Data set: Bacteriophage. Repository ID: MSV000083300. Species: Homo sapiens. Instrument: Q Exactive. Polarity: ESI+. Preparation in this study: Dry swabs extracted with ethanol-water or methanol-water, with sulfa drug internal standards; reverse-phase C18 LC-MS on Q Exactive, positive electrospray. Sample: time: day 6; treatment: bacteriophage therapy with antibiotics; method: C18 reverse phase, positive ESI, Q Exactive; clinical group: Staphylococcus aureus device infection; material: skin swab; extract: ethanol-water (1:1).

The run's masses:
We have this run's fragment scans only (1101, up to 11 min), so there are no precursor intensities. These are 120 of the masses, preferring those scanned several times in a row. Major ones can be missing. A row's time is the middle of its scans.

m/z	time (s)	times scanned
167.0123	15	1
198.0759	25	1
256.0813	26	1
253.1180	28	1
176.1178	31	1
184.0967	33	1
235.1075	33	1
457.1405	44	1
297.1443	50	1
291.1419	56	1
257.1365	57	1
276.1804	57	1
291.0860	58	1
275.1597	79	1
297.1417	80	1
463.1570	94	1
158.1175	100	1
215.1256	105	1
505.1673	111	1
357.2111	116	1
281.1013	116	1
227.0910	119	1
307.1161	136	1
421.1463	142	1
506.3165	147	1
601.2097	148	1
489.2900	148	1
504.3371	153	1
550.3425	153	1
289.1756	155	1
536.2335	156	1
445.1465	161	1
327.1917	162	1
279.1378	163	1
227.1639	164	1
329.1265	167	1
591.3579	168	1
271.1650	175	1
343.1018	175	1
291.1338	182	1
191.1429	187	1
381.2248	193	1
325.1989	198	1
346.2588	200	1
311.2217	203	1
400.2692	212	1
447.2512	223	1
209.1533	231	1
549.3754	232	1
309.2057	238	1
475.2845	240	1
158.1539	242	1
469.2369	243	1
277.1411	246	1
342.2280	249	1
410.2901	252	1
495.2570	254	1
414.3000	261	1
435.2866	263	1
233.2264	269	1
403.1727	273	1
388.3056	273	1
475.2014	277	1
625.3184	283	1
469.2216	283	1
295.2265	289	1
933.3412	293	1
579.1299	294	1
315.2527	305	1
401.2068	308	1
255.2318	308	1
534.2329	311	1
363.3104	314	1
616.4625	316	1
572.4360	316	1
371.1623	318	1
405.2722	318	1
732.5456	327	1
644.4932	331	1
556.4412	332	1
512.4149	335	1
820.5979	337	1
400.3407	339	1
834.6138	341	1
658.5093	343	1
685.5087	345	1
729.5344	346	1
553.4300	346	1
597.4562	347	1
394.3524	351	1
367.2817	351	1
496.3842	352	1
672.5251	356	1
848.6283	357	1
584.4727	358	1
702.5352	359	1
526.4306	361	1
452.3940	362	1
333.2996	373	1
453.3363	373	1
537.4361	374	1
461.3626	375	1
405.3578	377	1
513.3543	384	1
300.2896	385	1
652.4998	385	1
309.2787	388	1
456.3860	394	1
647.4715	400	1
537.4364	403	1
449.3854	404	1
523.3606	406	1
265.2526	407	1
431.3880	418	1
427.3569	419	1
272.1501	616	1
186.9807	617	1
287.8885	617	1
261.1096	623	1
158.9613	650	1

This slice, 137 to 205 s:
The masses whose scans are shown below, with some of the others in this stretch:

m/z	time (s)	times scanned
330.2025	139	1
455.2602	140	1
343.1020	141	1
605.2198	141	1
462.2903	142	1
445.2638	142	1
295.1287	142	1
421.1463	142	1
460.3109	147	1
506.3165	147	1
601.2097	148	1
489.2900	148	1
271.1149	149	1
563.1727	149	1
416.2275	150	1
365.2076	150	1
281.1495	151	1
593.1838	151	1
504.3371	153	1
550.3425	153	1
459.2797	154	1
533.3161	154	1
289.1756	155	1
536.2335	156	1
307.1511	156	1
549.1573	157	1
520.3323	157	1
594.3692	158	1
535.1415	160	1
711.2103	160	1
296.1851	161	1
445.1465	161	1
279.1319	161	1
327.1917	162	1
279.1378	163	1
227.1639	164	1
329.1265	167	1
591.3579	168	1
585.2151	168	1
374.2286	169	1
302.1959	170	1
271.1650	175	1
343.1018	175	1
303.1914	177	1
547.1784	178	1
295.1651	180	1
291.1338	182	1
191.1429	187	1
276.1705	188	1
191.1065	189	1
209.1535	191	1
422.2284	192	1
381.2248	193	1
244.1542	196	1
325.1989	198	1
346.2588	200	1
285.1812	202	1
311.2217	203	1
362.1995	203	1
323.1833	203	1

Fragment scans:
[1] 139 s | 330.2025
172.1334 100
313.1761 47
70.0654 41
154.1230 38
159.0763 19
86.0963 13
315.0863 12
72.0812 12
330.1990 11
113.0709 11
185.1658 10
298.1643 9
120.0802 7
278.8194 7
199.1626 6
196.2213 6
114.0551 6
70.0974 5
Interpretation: Best ion formula, uncertain: C15H28N3O5+. Confidence 0.79.
Peaks: 70.0654 C4H8N+; 72.0812 C4H10N+; 86.0963 C5H12N+; 113.0709 C5H9N2O+; 114.0551 C5H8NO2+; 120.0802 C8H10N+; 154.1230 C9H16NO+; 159.0763 C6H11N2O3+; 172.1334 C9H18NO2+; 185.1658 C10H21N2O+; 313.1761 C15H25N2O5+ (loss of NH3); 330.1990 C15H28N3O5+ (precursor)
Candidates for C15H27N3O5 [M+H]+, with the chance of each: 5-(carbamoylamino)-2-(8-oxononanoylamino)pentanoic acid, CC(=O)CCCCCCC(=O)NC(CCCNC(N)=O)C(=O)O: 13%; not listed: 87%

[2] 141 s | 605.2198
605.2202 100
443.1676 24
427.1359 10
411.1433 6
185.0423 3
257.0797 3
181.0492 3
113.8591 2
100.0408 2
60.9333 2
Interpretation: Likely formula C28H38O13 ([M+Na]+, ion C28H38NaO13+). Confidence 0.94.
Peaks: 181.0492 C9H9O4+; 185.0423 C6H10NaO5+; 427.1359 C21H24NaO8+; 443.1676 C22H28NaO8+; 605.2202 C28H38NaO13+ (precursor)
Candidates for C28H38O13 [M+Na]+, with the chance of each: COc1cc(C2c3cc(OC)c(OC4OC(CO)C(O)C(O)C4O)c(OC)c3CC(CO)C2CO)cc(OC)c1O: 13%; COc1cc(C2CC(CO)C(Cc3cc(OC)c(OC4OC(CO)C(O)C(O)C4O)c(OC)c3)O2)cc(OC)c1O: 3%; not listed: 84%

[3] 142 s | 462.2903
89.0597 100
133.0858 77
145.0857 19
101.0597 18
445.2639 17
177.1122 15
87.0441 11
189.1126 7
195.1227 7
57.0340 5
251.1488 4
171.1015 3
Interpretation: Likely formula C19H40O11 ([M+NH4]+, ion C19H44NO11+). Confidence 0.98.
Peaks: 57.0340 C3H5O+; 87.0441 C4H7O2+; 89.0597 C4H9O2+; 101.0597 C5H9O2+; 133.0858 C6H13O3+; 145.0857 C7H13O3+; 177.1122 C8H17O4+; 189.1126 C9H17O4+; 195.1227 C8H19O5+; 445.2639 C19H41O11+ (loss of NH3)
Candidates for C19H40O11 [M+NH4]+, with the chance of each: OCCOCCOCCOCCOCC(O)COCCOCCOCCOCCO (in silico): 6%; OCCOCCOCCOCCOCCOCC(O)COCCOCCOCCO (in silico): 5%; not listed: 89%

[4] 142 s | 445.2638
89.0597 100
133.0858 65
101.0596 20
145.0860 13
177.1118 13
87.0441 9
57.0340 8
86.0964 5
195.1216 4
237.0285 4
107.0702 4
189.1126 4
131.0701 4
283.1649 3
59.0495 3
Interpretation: Comes out with scan 3, and the two masses fit one molecule, C19H40O11, as [M+NH4]+ there and [M+H]+ here. The ion is then C19H41O11+.
Peaks: 57.0340 C3H5O+; 87.0441 C4H7O2+; 89.0597 C4H9O2+; 101.0596 C5H9O2+; 133.0858 C6H13O3+; 145.0860 C7H13O3+; 177.1118 C8H17O4+

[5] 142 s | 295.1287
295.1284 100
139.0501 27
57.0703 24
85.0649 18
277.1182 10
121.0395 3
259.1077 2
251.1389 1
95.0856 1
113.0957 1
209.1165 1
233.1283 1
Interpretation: Likely formula C14H18N2O5 ([M+H]+, ion C14H19N2O5+). Confidence 0.74.
Peaks: 57.0703 C4H9+; 85.0649 C5H9O+; 121.0395 C6H5N2O+; 139.0501 C6H7N2O2+; 251.1389 C13H19N2O3+ (loss of CO2); 259.1077 C14H15N2O3+ (loss of 2 H2O); 277.1182 C14H17N2O4+ (loss of H2O); 295.1284 C14H19N2O5+ (precursor)

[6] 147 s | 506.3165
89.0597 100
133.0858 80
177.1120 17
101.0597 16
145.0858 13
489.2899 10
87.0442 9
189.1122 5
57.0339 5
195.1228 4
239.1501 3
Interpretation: Level 3: related to the [M+NH4]+ ion of undecaethylene glycol, OCCOCCOCCOCCOCCOCCOCCOCCOCCOCCOCCO, with -CH2 (-14.0157 Da). That gives C21H44O12 ([M+NH4]+). Most simply one CH2 fewer (demethylated form or lower homolog), position undetermined. Treat the relationship as a lead only.
Peaks: 87.0442 C4H7O2+; 89.0597 C4H9O2+; 133.0858 C6H13O3+; 177.1120 C8H17O4+; 489.2899 C21H45O12+ (loss of NH3)

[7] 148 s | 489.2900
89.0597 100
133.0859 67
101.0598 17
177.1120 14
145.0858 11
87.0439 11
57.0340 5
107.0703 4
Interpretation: Comes out with scan 6, and together they fit one molecule, C21H44O12, as [M+NH4]+ there and [M+H]+ here. So this ion is probably C21H45O12+.
Peaks: 57.0340 C3H5O+; 87.0439 C4H7O2+; 89.0597 C4H9O2+; 101.0598 C5H9O2+; 133.0859 C6H13O3+; 145.0858 C7H13O3+; 177.1120 C8H17O4+

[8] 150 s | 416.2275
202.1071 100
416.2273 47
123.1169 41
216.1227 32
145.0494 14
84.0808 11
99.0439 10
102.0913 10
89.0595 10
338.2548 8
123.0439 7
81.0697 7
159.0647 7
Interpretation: Ion formula C20H34NO8+; adduct and structure open. Confidence 0.96.
Peaks: 81.0697 C6H9+; 84.0808 C5H10N+; 89.0595 C4H9O2+; 99.0439 C5H7O2+; 102.0913 C5H12NO+; 123.0439 C7H7O2+; 123.1169 C9H15+; 145.0494 C6H9O4+; 159.0647 C7H11O4+; 202.1071 C9H16NO4+; 216.1227 C10H18NO4+; 416.2273 C20H34NO8+ (precursor)

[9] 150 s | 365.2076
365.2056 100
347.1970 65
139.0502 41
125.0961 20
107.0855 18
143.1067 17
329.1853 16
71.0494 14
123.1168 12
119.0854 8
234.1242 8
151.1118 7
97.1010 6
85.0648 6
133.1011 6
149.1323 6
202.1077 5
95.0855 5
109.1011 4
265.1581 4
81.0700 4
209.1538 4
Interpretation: Formula candidates: C19H29N2O5+ 0.88. Top candidate: [M+H]+ of C19H28N2O5. If C19H29N2O5+: assigned product ions: 347.1970 C19H27N2O4+, 329.1853 C19H25N2O3+, 209.1538 C13H21O2+, 202.1077 C9H16NO4+, 151.1118 C10H15O+, 149.1323 C11H17+, 143.1067 C8H15O2+, 139.0502 C6H7N2O2+, 133.1011 C10H13+, 125.0961 C8H13O+, 123.1168 C9H15+, 119.0854 C9H11+, 109.1011 C8H13+, 107.0855 C8H11+, 97.1010 C7H13+, 95.0855 C7H11+, 85.0648 C5H9O+, 81.0700 C6H9+, 71.0494 C4H7O+. Mass differences fit H2O to 347.1970.

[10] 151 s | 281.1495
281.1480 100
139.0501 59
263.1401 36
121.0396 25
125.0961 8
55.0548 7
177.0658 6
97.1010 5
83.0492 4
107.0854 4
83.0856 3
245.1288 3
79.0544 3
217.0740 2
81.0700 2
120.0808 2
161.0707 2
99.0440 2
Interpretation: Likely formula C14H20N2O4 ([M+H]+, ion C14H21N2O4+). Confidence 0.86.
Peaks: 55.0548 C4H7+; 79.0544 C6H7+; 81.0700 C6H9+; 83.0492 C5H7O+; 83.0856 C6H11+; 97.1010 C7H13+; 107.0854 C8H11+; 121.0396 C6H5N2O+; 125.0961 C8H13O+; 139.0501 C6H7N2O2+; 177.0658 C9H9N2O2+; 245.1288 C14H17N2O2+ (loss of 2 H2O); 281.1480 C14H21N2O4+ (precursor)

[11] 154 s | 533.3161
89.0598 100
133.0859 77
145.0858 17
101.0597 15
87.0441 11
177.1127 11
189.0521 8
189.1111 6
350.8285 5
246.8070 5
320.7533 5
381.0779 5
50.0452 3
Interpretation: [M+H]+ of C23H48O13; a weak lead is OCCOCCOCCOCC(COCCOCCO)(COCCOCCO)COCCOCCO or something close to it. Confidence 0.50.
Peaks: 87.0441 C4H7O2+; 89.0598 C4H9O2+; 101.0597 C5H9O2+; 133.0859 C6H13O3+; 145.0858 C7H13O3+; 177.1127 C8H17O4+

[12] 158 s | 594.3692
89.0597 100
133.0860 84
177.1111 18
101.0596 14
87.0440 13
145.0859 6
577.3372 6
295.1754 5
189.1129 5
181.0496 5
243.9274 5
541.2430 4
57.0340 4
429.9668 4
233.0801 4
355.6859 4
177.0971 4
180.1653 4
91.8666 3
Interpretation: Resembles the [M+NH4]+ spectrum of dodecaethylene glycol (OCCOCCOCCOCCOCCOCCOCCOCCOCCOCCOCCOCCO, m/z 564.3590); the precursor differs by +CH2O. Formula C25H52O14, [M+NH4]+. Treat the relationship as a lead only.
Peaks: 87.0440 C4H7O2+; 89.0597 C4H9O2+; 133.0860 C6H13O3+; 233.0801 C13H13O4+; 295.1754 C13H27O7+

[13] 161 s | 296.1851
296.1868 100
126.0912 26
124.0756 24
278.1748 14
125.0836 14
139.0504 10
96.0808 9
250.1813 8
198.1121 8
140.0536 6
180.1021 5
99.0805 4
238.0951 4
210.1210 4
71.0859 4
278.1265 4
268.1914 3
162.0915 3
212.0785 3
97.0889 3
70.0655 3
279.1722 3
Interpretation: Ion formula C16H26NO4+; adduct and structure open. Confidence 0.99.
Peaks: 70.0655 C4H8N+; 71.0859 C5H11+; 96.0808 C6H10N+; 99.0805 C6H11O+; 124.0756 C7H10NO+; 126.0912 C7H12NO+; 162.0915 C10H12NO+; 180.1021 C10H14NO2+; 198.1121 C10H16NO3+ (loss of C6H10O); 268.1914 C15H26NO3+ (loss of CO); 278.1748 C16H24NO3+ (loss of H2O); 296.1868 C16H26NO4+ (precursor)

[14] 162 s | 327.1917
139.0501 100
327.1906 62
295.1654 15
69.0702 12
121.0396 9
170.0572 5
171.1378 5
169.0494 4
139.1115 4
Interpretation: Formula candidates: C16H27N2O5+ 0.47. Mass differences fit CH4O to 295.1654. By mass alone: 139.0501 C6H7N2O2+, 69.0702 C5H9+.

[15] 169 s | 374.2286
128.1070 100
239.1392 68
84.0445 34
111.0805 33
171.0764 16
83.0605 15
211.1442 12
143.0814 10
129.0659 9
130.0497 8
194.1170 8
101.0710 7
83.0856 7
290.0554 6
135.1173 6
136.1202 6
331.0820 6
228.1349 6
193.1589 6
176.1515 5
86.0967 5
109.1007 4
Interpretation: Likely formula C17H31N3O6 ([M+H]+, ion C17H32N3O6+). Confidence 0.95. Likely class: Carboxylic acids and derivatives.
Peaks: 83.0605 C4H7N2+; 83.0856 C6H11+; 84.0445 C4H6NO+; 86.0967 C5H12N+; 101.0710 C4H9N2O+; 109.1007 C8H13+; 111.0805 C7H11O+; 128.1070 C7H14NO+; 129.0659 C5H9N2O2+; 130.0497 C5H8NO3+; 135.1173 C10H15+; 143.0814 C6H11N2O2+; 171.0764 C7H11N2O3+; 193.1589 C13H21O+; 194.1170 C11H16NO2+; 211.1442 C11H19N2O2+; 228.1349 C10H18N3O3+; 239.1392 C12H19N2O3+
Candidates for C17H31N3O6 [M+H]+, with the chance of each: CCCCC(O)CC(=O)NC(CCC(N)=O)C(=O)NC(C(=O)O)C(C)C (in silico): 16%; not listed: 84%

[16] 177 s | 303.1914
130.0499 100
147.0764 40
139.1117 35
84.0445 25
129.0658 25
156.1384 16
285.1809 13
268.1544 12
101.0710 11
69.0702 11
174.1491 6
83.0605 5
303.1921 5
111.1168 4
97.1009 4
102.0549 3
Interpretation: Likely formula C14H26N2O5 ([M+H]+, ion C14H27N2O5+). Confidence 0.99. Likely class: Carboxylic acids and derivatives.
Peaks: 69.0702 C5H9+; 83.0605 C4H7N2+; 84.0445 C4H6NO+; 97.1009 C7H13+; 101.0710 C4H9N2O+; 111.1168 C8H15+; 129.0658 C5H9N2O2+; 130.0499 C5H8NO3+; 139.1117 C9H15O+; 147.0764 C5H11N2O3+; 156.1384 C9H18NO+; 174.1491 C9H20NO2+; 268.1544 C14H22NO4+ (loss of H2O + NH3); 285.1809 C14H25N2O4+ (loss of H2O); 303.1921 C14H27N2O5+ (precursor)

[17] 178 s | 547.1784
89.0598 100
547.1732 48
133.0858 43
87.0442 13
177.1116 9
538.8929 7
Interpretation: Likely formula C25H32O12 ([M+Na]+, ion C25H32NaO12+). Confidence 0.92.
Peaks: 87.0442 C4H7O2+; 89.0598 C4H9O2+; 133.0858 C6H13O3+; 177.1116 C8H17O4+; 547.1732 C25H32NaO12+ (precursor)
Candidates for C25H32O12 [M+Na]+, with the chance of each: COc1cc(C(=O)OCC2OC(Oc3c(OC)cc(CCCO)cc3OC)C(O)C(O)C2O)ccc1O (in silico): 21%; not listed: 79%

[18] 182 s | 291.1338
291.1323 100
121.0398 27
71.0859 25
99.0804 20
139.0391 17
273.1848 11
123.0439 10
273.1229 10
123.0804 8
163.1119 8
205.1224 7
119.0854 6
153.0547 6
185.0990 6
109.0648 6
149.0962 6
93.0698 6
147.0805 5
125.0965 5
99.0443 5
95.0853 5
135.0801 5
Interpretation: Best ion formula, uncertain: C15H19N2O4+. Confidence 0.86.
Peaks: 71.0859 C5H11+; 93.0698 C7H9+; 95.0853 C7H11+; 99.0443 C5H7O2+; 99.0804 C6H11O+; 109.0648 C7H9O+; 119.0854 C9H11+; 121.0398 C6H5N2O+; 123.0439 C7H7O2+; 123.0804 C8H11O+; 125.0965 C8H13O+; 135.0801 C9H11O+; 139.0391 C7H7O3+; 147.0805 C10H11O+; 149.0962 C10H13O+; 153.0547 C8H9O3+; 163.1119 C11H15O+; 205.1224 C13H17O2+ (loss of C2H2N2O2); 273.1229 C15H17N2O3+ (loss of H2O); 291.1323 C15H19N2O4+ (precursor)

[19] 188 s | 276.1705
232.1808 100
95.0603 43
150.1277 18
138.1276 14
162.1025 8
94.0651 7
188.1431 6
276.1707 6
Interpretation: Ion formula C15H22N3O2+; adduct and structure open. Confidence 0.95.
Peaks: 94.0651 C6H8N+; 95.0603 C5H7N2+; 138.1276 C9H16N+; 150.1277 C10H16N+; 162.1025 C9H12N3+; 188.1431 C13H18N+ (loss of C2H4N2O2); 232.1808 C14H22N3+ (loss of CO2); 276.1707 C15H22N3O2+ (precursor)
Candidates for C15H21N3O2 [M+H]+, with the chance of each: CCCCCc1cccn1C(Cc1cnc[nH]1)C(=O)O (in silico): 12%; not listed: 88%

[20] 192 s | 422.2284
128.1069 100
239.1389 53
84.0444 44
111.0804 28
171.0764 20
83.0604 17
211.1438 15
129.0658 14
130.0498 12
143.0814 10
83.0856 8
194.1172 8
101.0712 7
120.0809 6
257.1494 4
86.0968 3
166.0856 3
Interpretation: Formula candidates: C21H32N3O6+ 0.63. Top candidate: [M+H]+ of C21H31N3O6. If C21H32N3O6+: assigned ions: 257.1494 C12H21N2O4+, 239.1389 C12H19N2O3+, 211.1438 C11H19N2O2+, 194.1172 C11H16NO2+, 171.0764 C7H11N2O3+, 143.0814 C6H11N2O2+, 130.0498 C5H8NO3+, 129.0658 C5H9N2O2+, 128.1069 C7H14NO+, 120.0809 C8H10N+, 111.0804 C7H11O+, 101.0712 C4H9N2O+, 84.0444 C4H6NO+, 83.0856 C6H11+, 83.0604 C4H7N2+.

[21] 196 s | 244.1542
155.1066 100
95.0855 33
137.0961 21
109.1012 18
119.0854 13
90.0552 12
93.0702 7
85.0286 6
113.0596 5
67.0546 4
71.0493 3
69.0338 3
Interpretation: Ion formula C12H22NO4+; adduct and structure open. Confidence 1.00.
Peaks: 67.0546 C5H7+; 85.0286 C4H5O2+; 90.0552 C3H8NO2+; 93.0702 C7H9+; 95.0855 C7H11+; 109.1012 C8H13+; 113.0596 C6H9O2+; 119.0854 C9H11+; 137.0961 C9H13O+; 155.1066 C9H15O2+ (loss of C3H7NO2)

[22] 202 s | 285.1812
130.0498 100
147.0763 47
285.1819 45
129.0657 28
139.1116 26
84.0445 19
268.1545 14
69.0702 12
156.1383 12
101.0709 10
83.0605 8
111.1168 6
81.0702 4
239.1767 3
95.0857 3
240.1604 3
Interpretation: Ion formula C14H25N2O4+; adduct and structure open. Confidence 1.00. Likely class: Carboxylic acids and derivatives.
Peaks: 69.0702 C5H9+; 83.0605 C4H7N2+; 84.0445 C4H6NO+; 101.0709 C4H9N2O+; 111.1168 C8H15+; 129.0657 C5H9N2O2+; 130.0498 C5H8NO3+; 139.1116 C9H15O+; 147.0763 C5H11N2O3+; 156.1383 C9H18NO+; 268.1545 C14H22NO4+ (loss of NH3); 285.1819 C14H25N2O4+ (precursor)

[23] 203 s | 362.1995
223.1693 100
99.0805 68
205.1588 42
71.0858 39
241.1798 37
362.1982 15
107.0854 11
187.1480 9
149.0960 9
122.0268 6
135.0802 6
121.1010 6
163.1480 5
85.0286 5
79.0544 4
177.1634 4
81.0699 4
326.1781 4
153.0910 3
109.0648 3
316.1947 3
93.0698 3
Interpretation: Formula only (level 4): C17H31NO5S, [M+H]+.
Peaks: 71.0858 C5H11+; 79.0544 C6H7+; 85.0286 C4H5O2+; 99.0805 C6H11O+; 107.0854 C8H11+; 121.1010 C9H13+; 122.0268 C3H8NO2S+; 135.0802 C9H11O+; 149.0960 C10H13O+; 163.1480 C12H19+; 187.1480 C14H19+; 205.1588 C14H21O+; 223.1693 C14H23O2+; 241.1798 C14H25O3+; 362.1982 C17H32NO5S+ (precursor)

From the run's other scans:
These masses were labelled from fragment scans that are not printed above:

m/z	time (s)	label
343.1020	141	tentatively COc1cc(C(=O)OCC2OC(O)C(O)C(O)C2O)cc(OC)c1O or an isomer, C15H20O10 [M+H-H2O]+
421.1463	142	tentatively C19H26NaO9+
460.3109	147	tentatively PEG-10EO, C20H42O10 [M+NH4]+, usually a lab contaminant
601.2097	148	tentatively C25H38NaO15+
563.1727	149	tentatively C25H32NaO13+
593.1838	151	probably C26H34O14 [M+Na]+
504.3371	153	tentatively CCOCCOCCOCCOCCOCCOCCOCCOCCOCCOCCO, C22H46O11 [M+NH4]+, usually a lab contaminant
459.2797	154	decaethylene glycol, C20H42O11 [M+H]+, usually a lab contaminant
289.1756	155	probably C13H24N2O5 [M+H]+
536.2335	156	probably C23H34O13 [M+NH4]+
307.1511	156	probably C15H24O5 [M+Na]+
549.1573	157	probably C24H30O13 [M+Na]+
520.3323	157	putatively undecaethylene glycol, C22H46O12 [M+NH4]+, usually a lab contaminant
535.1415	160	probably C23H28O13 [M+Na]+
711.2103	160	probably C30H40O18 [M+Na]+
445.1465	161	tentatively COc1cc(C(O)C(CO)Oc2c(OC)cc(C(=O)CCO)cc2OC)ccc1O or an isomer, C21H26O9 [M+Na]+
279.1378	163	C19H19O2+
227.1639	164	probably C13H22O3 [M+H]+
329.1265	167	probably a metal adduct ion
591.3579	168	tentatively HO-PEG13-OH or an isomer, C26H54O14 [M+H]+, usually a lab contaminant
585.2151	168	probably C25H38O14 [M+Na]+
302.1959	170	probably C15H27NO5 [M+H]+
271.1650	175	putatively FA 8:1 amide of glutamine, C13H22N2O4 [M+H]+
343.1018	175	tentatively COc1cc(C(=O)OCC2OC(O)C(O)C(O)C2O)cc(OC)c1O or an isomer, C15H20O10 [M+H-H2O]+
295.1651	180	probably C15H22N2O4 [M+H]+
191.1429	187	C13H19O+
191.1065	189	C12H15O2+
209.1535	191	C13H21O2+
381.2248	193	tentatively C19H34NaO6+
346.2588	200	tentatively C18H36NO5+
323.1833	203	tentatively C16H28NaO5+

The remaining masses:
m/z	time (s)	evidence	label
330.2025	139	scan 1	tentatively C15H28N3O5+
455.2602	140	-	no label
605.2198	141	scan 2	probably C28H38O13 [M+Na]+
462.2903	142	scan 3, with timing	probably [M+NH4]+ of the molecule that gives 445.2638 (C19H40O11), in a PEG-type series, so probably a contaminant
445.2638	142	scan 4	probably C19H40O11 [M+H]+, in a PEG-type series, so probably a contaminant
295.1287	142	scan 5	probably C14H18N2O5 [M+H]+
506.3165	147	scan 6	probably C21H44O12 [M+NH4]+, in a PEG-type series, so probably a contaminant
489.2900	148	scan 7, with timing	probably [M+H]+ of the molecule that gives 506.3165 (C21H44O12), in a PEG-type series, so probably a contaminant
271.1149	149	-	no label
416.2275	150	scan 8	C20H34NO8+
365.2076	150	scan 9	no label
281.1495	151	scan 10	probably C14H20N2O4 [M+H]+
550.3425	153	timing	probably [M+NH4]+ of the molecule that gives 533.3161 (tentatively OCCOCCOCCOCC(COCCOCCO)(COCCOCCO)COCCOCCO or an isomer), usually a lab contaminant
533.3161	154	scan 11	tentatively OCCOCCOCCOCC(COCCOCCO)(COCCOCCO)COCCOCCO or an isomer, C23H48O13 [M+H]+, usually a lab contaminant
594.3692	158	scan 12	probably C25H52O14 [M+NH4]+, in a PEG-type series, so probably a contaminant
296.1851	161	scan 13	C16H26NO4+
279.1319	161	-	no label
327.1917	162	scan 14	no label
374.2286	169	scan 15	probably C17H31N3O6 [M+H]+
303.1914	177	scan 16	probably C14H26N2O5 [M+H]+
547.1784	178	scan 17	probably C25H32O12 [M+Na]+
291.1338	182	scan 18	tentatively C15H19N2O4+
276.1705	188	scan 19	C15H22N3O2+
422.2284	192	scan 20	no label
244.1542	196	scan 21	C12H22NO4+
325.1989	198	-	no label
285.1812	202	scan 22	C14H25N2O4+
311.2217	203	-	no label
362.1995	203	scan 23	probably C17H31NO5S [M+H]+

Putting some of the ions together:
- At 142 s, 2 masses probably come from one molecule, C19H40O11, in a PEG-type series, so probably a contaminant: 445.2638 [M+H]+ and 462.2903 [M+NH4]+.
- At 147 s, 2 masses probably come from one molecule, C21H44O12, in a PEG-type series, so probably a contaminant: 506.3165 [M+NH4]+ and 489.2900 [M+H]+.
- At 154 s, 2 masses probably come from one molecule, tentatively OCCOCCOCCOCC(COCCOCCO)(COCCOCCO)COCCOCCO or an isomer (C23H48O13), usually a lab contaminant: 533.3161 [M+H]+ and 550.3425 [M+NH4]+.